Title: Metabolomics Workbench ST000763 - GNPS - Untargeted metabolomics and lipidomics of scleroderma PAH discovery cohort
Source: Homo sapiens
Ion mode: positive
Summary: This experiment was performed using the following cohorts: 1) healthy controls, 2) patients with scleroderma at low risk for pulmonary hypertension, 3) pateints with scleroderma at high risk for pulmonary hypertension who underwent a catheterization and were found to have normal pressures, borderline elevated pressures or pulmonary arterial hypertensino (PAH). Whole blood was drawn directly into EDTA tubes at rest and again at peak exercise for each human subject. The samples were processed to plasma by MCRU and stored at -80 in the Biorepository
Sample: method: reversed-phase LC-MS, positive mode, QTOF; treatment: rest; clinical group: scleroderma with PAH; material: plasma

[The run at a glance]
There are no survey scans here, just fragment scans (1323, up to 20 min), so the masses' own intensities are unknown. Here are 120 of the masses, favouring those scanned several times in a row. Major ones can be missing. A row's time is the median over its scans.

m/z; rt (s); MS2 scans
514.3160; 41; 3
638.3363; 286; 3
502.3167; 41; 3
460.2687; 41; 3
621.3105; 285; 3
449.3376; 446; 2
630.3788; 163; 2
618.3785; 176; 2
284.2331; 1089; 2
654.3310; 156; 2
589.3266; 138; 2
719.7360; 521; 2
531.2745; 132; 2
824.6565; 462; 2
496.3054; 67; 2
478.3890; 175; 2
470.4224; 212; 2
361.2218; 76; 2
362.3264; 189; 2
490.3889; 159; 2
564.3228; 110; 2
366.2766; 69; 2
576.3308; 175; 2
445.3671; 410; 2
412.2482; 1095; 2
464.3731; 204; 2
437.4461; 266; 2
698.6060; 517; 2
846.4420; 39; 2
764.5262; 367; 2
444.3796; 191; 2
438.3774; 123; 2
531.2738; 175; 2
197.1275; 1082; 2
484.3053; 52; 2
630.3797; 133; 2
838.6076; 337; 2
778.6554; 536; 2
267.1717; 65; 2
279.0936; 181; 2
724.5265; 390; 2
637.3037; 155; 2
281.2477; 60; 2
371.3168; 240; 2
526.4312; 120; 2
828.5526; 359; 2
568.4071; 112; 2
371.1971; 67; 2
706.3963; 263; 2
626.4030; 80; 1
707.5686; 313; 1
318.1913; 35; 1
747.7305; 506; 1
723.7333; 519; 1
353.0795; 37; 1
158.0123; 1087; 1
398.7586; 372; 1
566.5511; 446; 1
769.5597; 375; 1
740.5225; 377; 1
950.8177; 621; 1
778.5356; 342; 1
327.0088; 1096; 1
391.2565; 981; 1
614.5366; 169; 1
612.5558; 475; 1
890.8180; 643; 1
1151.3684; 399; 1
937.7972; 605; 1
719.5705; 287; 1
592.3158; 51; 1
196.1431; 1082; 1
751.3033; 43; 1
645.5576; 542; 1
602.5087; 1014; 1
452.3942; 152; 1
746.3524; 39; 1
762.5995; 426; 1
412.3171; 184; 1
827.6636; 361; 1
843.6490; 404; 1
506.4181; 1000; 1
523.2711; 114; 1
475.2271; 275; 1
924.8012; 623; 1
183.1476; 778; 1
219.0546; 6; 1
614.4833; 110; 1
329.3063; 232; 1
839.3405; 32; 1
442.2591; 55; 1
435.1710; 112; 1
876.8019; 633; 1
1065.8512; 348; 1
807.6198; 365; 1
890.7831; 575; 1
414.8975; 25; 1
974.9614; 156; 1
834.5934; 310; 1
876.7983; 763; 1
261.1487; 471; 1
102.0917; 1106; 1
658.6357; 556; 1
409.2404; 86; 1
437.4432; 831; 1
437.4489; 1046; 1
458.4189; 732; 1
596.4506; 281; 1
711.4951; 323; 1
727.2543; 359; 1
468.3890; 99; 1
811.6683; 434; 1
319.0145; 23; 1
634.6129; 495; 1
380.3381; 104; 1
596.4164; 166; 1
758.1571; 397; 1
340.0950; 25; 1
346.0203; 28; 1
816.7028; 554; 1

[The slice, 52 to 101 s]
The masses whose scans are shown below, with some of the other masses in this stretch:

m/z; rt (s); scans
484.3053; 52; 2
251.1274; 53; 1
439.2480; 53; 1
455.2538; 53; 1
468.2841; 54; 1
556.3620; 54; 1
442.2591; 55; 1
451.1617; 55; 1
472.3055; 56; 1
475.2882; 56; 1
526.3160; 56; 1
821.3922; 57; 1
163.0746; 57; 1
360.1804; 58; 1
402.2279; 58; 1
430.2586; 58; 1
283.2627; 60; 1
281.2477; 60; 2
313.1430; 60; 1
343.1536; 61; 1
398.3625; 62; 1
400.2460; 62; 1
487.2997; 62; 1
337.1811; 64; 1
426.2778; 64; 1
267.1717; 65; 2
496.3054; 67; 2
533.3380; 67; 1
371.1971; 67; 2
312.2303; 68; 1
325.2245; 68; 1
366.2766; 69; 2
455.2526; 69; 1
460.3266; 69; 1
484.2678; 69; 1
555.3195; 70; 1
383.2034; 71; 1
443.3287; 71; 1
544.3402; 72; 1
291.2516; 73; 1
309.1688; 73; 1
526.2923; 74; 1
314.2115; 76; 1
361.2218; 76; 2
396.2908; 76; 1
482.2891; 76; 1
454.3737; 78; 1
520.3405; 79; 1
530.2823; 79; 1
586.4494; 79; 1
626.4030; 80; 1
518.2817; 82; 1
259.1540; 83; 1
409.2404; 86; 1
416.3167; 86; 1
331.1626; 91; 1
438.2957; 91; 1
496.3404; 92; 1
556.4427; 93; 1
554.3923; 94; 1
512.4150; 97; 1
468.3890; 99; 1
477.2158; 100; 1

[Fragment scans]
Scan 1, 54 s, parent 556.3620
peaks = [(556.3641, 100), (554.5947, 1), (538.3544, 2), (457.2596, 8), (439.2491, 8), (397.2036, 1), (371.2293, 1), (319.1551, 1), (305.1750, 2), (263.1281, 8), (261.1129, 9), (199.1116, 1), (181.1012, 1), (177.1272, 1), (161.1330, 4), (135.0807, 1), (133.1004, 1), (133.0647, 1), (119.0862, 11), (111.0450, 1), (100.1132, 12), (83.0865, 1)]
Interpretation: Losses from the precursor: H2O to 538.3544. Small ions: 161.1330 C12H17+, 119.0862 C9H11+, 111.0450 C6H7O2+, 100.1132 C6H14N+, 83.0865 C6H11+. Formula candidates: C33H50NO6+ 0.87; C31H51NNaO6+ 0.08.

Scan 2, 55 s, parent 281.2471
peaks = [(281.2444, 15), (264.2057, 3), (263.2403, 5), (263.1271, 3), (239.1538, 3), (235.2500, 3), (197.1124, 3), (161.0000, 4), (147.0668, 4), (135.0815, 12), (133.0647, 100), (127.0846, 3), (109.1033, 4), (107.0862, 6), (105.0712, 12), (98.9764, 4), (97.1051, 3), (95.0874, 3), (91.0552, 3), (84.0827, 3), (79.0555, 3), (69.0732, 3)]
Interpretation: Ion formula C18H33O2+; adduct and structure open. A better scan would help confirm this.

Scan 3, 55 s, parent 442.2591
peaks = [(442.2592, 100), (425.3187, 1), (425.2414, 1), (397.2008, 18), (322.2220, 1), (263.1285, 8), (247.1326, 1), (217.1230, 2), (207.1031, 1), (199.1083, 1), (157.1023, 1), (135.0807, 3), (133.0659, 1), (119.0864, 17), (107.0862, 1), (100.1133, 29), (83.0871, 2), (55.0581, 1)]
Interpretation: Losses from the precursor: C2H7N to 397.2008. Small ions: 119.0864 C9H11+, 100.1133 C6H14N+. Formula candidates: C26H36NO5+ 0.74.

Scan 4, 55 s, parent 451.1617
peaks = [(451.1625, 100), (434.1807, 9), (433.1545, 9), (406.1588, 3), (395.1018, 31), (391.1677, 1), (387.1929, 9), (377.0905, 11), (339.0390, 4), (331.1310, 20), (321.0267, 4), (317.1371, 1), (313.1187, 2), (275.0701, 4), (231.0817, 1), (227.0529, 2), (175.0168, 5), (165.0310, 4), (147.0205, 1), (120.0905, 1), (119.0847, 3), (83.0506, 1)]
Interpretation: Losses from the precursor: C4H8 to 395.1018. Formula candidates: C21H28N2O7P+ 0.43.

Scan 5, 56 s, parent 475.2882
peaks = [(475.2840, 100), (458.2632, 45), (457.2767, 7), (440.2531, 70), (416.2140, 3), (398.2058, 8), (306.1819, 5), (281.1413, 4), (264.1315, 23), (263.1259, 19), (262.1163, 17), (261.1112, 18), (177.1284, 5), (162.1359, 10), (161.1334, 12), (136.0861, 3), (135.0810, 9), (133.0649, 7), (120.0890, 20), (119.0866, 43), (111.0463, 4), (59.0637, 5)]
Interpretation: Losses from the precursor: NH3 to 458.2632, H2O to 457.2767, H2O + NH3 to 440.2531. Small ions: 161.1334 C12H17+, 119.0866 C9H11+. Formula candidates: C23H40N4NaO5+ 0.14.

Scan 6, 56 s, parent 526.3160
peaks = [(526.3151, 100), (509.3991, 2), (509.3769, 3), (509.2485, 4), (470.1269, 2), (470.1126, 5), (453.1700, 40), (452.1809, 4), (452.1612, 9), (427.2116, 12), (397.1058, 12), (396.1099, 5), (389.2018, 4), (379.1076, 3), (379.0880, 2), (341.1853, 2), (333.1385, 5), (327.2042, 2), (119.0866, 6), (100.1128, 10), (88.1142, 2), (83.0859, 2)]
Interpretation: Small ions: 119.0866 C9H11+, 100.1128 C6H14N+.

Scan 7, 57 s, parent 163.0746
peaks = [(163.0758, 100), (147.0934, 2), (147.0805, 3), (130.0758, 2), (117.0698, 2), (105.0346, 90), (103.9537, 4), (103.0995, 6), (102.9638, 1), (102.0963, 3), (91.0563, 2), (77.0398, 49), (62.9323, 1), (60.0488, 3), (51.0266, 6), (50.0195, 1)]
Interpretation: Ion formula C10H11O2+; adduct and structure open. (p = 1.00).
Candidates, with the chance of each: 0.32 Allyl benzoate, C=CCOC(=O)c1ccccc1 as [M+H]+; 0.07 Benzoylacetone, CC(=O)CC(=O)c1ccccc1 as [M+H]+; 0.04 cyclopropyl benzoate, O=C(OC1CC1)c1ccccc1 as [M+H]+; 0.03 3-hydroxypropyl benzoate, O=C(OCCCO)c1ccccc1 as [M+H-H2O]+; 0.03 2-hydroxypropyl benzoate, CC(O)COC(=O)c1ccccc1 as [M+H-H2O]+; 0.51 something else

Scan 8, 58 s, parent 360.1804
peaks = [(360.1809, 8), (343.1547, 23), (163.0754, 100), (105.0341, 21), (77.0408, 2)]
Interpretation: Losses from the precursor: NH3 to 343.1547. [M+NH4]+ of C20H22O5; a weak lead is Di(propylene glycol) dibenzoate, CC(COCC(C)OC(=O)c1ccccc1)OC(=O)c1ccccc1 or something close to it. (p = 0.58).
Candidates for C20H22O5 [M+NH4]+, with the chance of each: 0.40 Di(propylene glycol) dibenzoate, CC(COCC(C)OC(=O)c1ccccc1)OC(=O)c1ccccc1; 0.08 3-(3-benzoyloxypropoxy)propyl benzoate, O=C(OCCCOCCCOC(=O)c1ccccc1)c1ccccc1; 0.04 2-(2-benzoyloxypropoxy)propyl benzoate, CC(COC(=O)c1ccccc1)OCC(C)OC(=O)c1ccccc1; 0.03 2-(1-benzoyloxypropan-2-yloxy)propyl benzoate, CC(COC(=O)c1ccccc1)OC(C)COC(=O)c1ccccc1; 0.45 something else

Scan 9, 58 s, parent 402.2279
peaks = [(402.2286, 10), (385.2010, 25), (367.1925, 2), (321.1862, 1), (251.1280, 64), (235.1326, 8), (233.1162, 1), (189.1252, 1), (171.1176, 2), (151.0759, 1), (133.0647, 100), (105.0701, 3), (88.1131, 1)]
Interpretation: Losses from the precursor: NH3 to 385.2010. Best ion formula, uncertain: C23H32NO5+. (p = 0.67)

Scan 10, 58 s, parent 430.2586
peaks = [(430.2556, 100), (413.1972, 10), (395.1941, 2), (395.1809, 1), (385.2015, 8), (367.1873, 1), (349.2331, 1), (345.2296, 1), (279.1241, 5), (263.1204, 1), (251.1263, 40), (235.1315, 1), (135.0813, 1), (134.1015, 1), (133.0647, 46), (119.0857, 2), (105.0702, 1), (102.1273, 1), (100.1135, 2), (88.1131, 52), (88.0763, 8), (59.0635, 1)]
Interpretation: Losses from the precursor: C2H7N to 385.2015. Small ions: 88.1131 C5H14N+, 88.0763 C4H10NO+.

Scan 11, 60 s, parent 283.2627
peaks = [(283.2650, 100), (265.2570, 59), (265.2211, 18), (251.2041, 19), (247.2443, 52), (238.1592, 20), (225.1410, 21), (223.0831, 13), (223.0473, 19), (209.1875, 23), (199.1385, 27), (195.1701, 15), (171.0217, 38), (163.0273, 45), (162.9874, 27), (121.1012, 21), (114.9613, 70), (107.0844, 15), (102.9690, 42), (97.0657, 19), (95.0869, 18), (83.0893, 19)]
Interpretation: Assigned product ions: 247.2443 C18H31+, 121.1012 C9H13+, 97.0657 C6H9O+, 95.0869 C7H11+. Ion formula C18H35O2+; adduct and structure open. Some main peaks are unassigned, so the spectrum may be mixed.

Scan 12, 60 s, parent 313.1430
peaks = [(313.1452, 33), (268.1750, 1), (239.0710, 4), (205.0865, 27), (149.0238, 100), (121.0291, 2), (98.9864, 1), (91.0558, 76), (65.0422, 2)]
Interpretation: Likely Benzyl butyl phthalate, CCCCOC(=O)c1ccccc1C(=O)OCc1ccccc1 or a close isomer (C19H20O4, [M+H]+). (p = 0.81). Class: Benzene and substituted derivatives.
Candidates for C19H20O4 [M+H]+, with the chance of each: 0.45 Benzyl butyl phthalate, CCCCOC(=O)c1ccccc1C(=O)OCc1ccccc1; 0.55 something else

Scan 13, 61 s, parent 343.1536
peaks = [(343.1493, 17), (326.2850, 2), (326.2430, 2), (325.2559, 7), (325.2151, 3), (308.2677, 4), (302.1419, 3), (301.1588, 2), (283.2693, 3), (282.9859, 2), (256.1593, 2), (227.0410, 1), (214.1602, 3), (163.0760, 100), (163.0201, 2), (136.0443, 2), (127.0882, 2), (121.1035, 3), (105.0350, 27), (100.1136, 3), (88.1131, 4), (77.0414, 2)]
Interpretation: Appears at about the same time as scan 8, and together they fit one molecule, C20H22O5, as [M+NH4]+ there and [M+H]+ here. The ion is then C20H23O5+.

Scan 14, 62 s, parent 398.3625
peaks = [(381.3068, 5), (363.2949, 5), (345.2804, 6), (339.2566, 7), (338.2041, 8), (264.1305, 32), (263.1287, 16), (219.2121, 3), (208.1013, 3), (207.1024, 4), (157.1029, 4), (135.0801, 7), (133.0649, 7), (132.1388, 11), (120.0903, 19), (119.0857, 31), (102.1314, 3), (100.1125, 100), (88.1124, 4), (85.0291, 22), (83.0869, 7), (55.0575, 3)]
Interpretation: Ion formula C24H48NO3+; adduct and structure open. (p = 0.98)

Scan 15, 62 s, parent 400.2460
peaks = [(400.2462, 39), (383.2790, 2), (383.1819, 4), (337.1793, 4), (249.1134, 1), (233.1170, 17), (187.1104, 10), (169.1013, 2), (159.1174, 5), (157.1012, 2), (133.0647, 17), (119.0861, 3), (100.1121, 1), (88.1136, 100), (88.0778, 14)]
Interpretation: Ion formula C22H35NNaO4+; adduct and structure open. Another ion of the same compound would help confirm this.

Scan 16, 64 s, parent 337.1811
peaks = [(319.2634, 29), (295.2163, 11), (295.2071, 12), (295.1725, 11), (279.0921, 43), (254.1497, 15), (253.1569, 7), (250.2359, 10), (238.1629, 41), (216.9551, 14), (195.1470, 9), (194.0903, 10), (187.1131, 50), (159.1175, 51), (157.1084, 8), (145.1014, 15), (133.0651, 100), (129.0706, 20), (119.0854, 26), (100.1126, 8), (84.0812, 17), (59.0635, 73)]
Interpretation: Losses from the precursor: C2H2O to 295.1725. Small ions: 159.1175 C12H15+, 145.1014 C11H13+, 129.0706 C10H9+, 119.0854 C9H11+, 84.0812 C5H10N+.

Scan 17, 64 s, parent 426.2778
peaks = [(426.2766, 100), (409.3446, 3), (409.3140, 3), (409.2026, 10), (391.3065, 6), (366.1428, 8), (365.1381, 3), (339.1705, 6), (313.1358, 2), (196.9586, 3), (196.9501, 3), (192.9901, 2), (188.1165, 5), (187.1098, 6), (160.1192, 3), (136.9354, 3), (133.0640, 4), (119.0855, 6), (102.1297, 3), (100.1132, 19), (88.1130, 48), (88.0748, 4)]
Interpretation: Small ions: 119.0855 C9H11+, 100.1132 C6H14N+, 88.1130 C5H14N+.

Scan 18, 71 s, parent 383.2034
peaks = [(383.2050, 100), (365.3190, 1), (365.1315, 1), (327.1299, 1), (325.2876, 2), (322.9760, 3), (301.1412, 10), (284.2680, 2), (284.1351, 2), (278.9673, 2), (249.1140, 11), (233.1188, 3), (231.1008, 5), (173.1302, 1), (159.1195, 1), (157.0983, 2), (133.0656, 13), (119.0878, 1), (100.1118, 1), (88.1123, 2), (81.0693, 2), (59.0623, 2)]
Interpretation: Ion formula C18H32NaO7+; adduct and structure open. Another ion of the same compound would help confirm this.

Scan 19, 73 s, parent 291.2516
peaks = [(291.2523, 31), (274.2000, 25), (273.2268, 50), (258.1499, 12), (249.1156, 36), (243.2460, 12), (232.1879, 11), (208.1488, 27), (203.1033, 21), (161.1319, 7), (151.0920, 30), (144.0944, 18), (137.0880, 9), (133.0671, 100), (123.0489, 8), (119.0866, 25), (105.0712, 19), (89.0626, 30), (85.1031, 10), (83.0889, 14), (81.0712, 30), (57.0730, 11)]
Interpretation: Small ions: 81.0712 C6H9+.

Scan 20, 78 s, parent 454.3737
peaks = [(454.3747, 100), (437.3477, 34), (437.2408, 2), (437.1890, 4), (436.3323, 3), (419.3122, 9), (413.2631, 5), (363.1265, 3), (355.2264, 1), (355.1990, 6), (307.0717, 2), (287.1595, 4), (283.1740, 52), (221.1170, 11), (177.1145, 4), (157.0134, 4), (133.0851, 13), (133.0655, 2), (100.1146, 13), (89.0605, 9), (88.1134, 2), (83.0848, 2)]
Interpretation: Ion C23H52NO7+, likely [M+NH4]+ of C23H48O7; structure open. (p = 0.93). Class: Organooxygen compounds.
Candidates for C23H48O7 [M+NH4]+, with the chance of each: 0.39 CCCCCCCCCCCOCCOCCOCCOCCOCCOCCO; 0.03 CCCCCCCCCC(C)OCCOCCOCCOCCOCCOCCO (in silico); 0.58 something else

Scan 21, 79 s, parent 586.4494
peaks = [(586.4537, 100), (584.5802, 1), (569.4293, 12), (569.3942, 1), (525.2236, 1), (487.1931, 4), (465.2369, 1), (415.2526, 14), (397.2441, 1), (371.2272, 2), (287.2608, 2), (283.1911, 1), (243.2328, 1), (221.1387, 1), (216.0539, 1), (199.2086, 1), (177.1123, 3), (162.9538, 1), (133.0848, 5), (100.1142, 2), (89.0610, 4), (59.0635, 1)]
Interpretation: Fragment formulas: 569.4293 C29H61O10+, 415.2526 C18H39O10+. Ion C29H64NO10+, likely [M+NH4]+ of C29H60O10; structure open. (p = 0.92). Class: Organooxygen compounds.
Candidates for C29H60O10 [M+NH4]+, with the chance of each: 0.24 CCCCCCCCCCCOCCOCCOCCOCCOCCOCCOCCOCCOCCO; 0.05 CCCCCCCCCC(C)OCCOCCOCCOCCOCCOCCOCCOCCOCCO (in silico); 0.71 something else

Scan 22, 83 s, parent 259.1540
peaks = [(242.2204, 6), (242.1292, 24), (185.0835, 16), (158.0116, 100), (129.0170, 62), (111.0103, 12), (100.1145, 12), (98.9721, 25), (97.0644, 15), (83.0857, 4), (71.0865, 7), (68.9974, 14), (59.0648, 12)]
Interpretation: Losses from the precursor: NH3 to 242.1292. Small ions: 71.0865 C5H11+.

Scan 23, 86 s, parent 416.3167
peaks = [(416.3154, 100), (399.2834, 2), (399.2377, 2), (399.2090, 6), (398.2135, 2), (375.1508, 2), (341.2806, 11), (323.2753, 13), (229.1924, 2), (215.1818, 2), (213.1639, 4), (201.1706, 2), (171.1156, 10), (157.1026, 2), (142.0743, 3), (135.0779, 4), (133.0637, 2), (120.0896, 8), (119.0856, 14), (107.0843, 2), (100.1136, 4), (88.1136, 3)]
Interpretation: Small ions: 157.1026 C12H13+, 119.0856 C9H11+.

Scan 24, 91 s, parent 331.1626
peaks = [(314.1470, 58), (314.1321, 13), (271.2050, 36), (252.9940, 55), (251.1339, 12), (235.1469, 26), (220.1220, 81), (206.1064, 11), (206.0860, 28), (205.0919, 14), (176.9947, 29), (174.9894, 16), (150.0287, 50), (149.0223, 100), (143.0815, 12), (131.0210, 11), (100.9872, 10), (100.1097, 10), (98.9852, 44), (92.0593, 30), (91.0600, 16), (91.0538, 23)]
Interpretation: Best ion formula, uncertain: C16H24N2NaO4+. (p = 0.66)

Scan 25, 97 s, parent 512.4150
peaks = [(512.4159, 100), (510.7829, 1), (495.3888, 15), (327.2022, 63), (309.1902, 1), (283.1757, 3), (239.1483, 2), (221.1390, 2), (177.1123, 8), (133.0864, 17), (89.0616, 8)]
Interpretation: Ion C26H58NO8+, likely [M+NH4]+ of C26H54O8; structure open. (p = 0.97). Class: Organooxygen compounds.
Candidates for C26H54O8 [M+NH4]+, with the chance of each: 0.18 Dodecylheptaglycol, CCCCCCCCCCCCOCCOCCOCCOCCOCCOCCOCCO; 0.07 CCCCCCCCCCC(C)OCCOCCOCCOCCOCCOCCOCCO (in silico); 0.06 CCCCCCCC(CCCC)OCCOCCOCCOCCOCCOCCOCCO; 0.69 something else

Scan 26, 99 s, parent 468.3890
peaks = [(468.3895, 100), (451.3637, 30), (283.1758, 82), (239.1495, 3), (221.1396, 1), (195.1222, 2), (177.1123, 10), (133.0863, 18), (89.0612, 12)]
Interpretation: Ion C24H54NO7+, likely [M+NH4]+ of C24H50O7; structure open. (p = 0.98). Class: Organooxygen compounds.
Candidates for C24H50O7 [M+NH4]+, with the chance of each: 0.45 Hexaethylene glycol monododecyl ether, CCCCCCCCCCCCOCCOCCOCCOCCOCCOCCO; 0.04 CCCCCCCCCCC(C)OCCOCCOCCOCCOCCOCCO (in silico); 0.03 CCCCCCCC(CCCC)OCCOCCOCCOCCOCCOCCO; 0.48 something else

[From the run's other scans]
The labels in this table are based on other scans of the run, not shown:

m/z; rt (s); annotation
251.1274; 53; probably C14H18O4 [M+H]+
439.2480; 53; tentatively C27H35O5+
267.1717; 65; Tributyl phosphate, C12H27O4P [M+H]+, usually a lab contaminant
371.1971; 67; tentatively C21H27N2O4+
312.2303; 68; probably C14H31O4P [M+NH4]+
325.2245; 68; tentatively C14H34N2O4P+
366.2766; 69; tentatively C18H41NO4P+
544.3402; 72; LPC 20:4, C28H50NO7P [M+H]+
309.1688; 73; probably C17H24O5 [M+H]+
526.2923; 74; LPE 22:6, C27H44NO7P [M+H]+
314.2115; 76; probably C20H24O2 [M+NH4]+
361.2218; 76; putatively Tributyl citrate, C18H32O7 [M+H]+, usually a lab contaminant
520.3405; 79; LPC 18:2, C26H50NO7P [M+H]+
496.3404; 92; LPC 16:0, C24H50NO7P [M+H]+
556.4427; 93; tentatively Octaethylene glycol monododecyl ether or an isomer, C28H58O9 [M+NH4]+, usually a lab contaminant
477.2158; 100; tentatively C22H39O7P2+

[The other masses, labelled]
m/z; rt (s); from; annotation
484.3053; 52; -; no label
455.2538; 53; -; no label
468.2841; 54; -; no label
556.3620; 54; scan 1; no label
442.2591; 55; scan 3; no label
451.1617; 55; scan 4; no label
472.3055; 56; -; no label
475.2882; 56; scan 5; no label
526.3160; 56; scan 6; no label
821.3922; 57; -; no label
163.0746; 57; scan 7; C10H11O2+
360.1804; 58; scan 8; tentatively Di(propylene glycol) dibenzoate or an isomer, C20H22O5 [M+NH4]+, usually a lab contaminant
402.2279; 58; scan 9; tentatively C23H32NO5+
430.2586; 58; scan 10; no label
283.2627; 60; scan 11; probably C18H35O2+ (the spectrum may be mixed)
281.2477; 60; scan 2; probably C18H33O2+
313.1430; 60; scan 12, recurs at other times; likely Benzyl butyl phthalate or an isomer, C19H20O4 [M+H]+, usually a lab contaminant (perhaps background, or a peak's tail)
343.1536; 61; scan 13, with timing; probably [M+H]+ of the molecule that gives 360.1804 (tentatively Di(propylene glycol) dibenzoate or an isomer), usually a lab contaminant
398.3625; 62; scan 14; C24H48NO3+
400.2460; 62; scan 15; probably C22H35NNaO4+
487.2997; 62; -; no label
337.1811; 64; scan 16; no label
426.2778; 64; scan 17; no label
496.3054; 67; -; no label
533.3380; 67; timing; probably [2M+H]+ of the molecule that gives 267.1717 (Tributyl phosphate), usually a lab contaminant
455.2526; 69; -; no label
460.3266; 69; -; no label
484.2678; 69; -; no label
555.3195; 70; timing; probably [2M+Na]+ of the molecule that gives 267.1717 (Tributyl phosphate), usually a lab contaminant
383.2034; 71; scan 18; probably C18H32NaO7+
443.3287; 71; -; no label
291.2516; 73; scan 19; no label
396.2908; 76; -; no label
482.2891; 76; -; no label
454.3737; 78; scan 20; probably C23H48O7 [M+NH4]+
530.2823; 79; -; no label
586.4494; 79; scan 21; probably C29H60O10 [M+NH4]+
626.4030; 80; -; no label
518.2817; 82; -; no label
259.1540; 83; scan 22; no label
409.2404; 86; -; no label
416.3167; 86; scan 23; no label
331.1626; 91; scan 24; tentatively C16H24N2NaO4+
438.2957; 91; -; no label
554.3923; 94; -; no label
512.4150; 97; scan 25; probably C26H54O8 [M+NH4]+, in a PEG-type series, so probably a contaminant
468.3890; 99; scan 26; probably C24H50O7 [M+NH4]+, in a PEG-type series, so probably a contaminant

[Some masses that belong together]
- At 58 s, 2 masses probably come from one molecule, tentatively Di(propylene glycol) dibenzoate or an isomer (C20H22O5), usually a lab contaminant: 360.1804 [M+NH4]+ and 343.1536 [M+H]+.
- At 65 s, 3 masses probably come from one molecule, Tributyl phosphate (C12H27O4P), usually a lab contaminant: 267.1717 [M+H]+, 533.3380 [2M+H]+ and 555.3195 [2M+Na]+.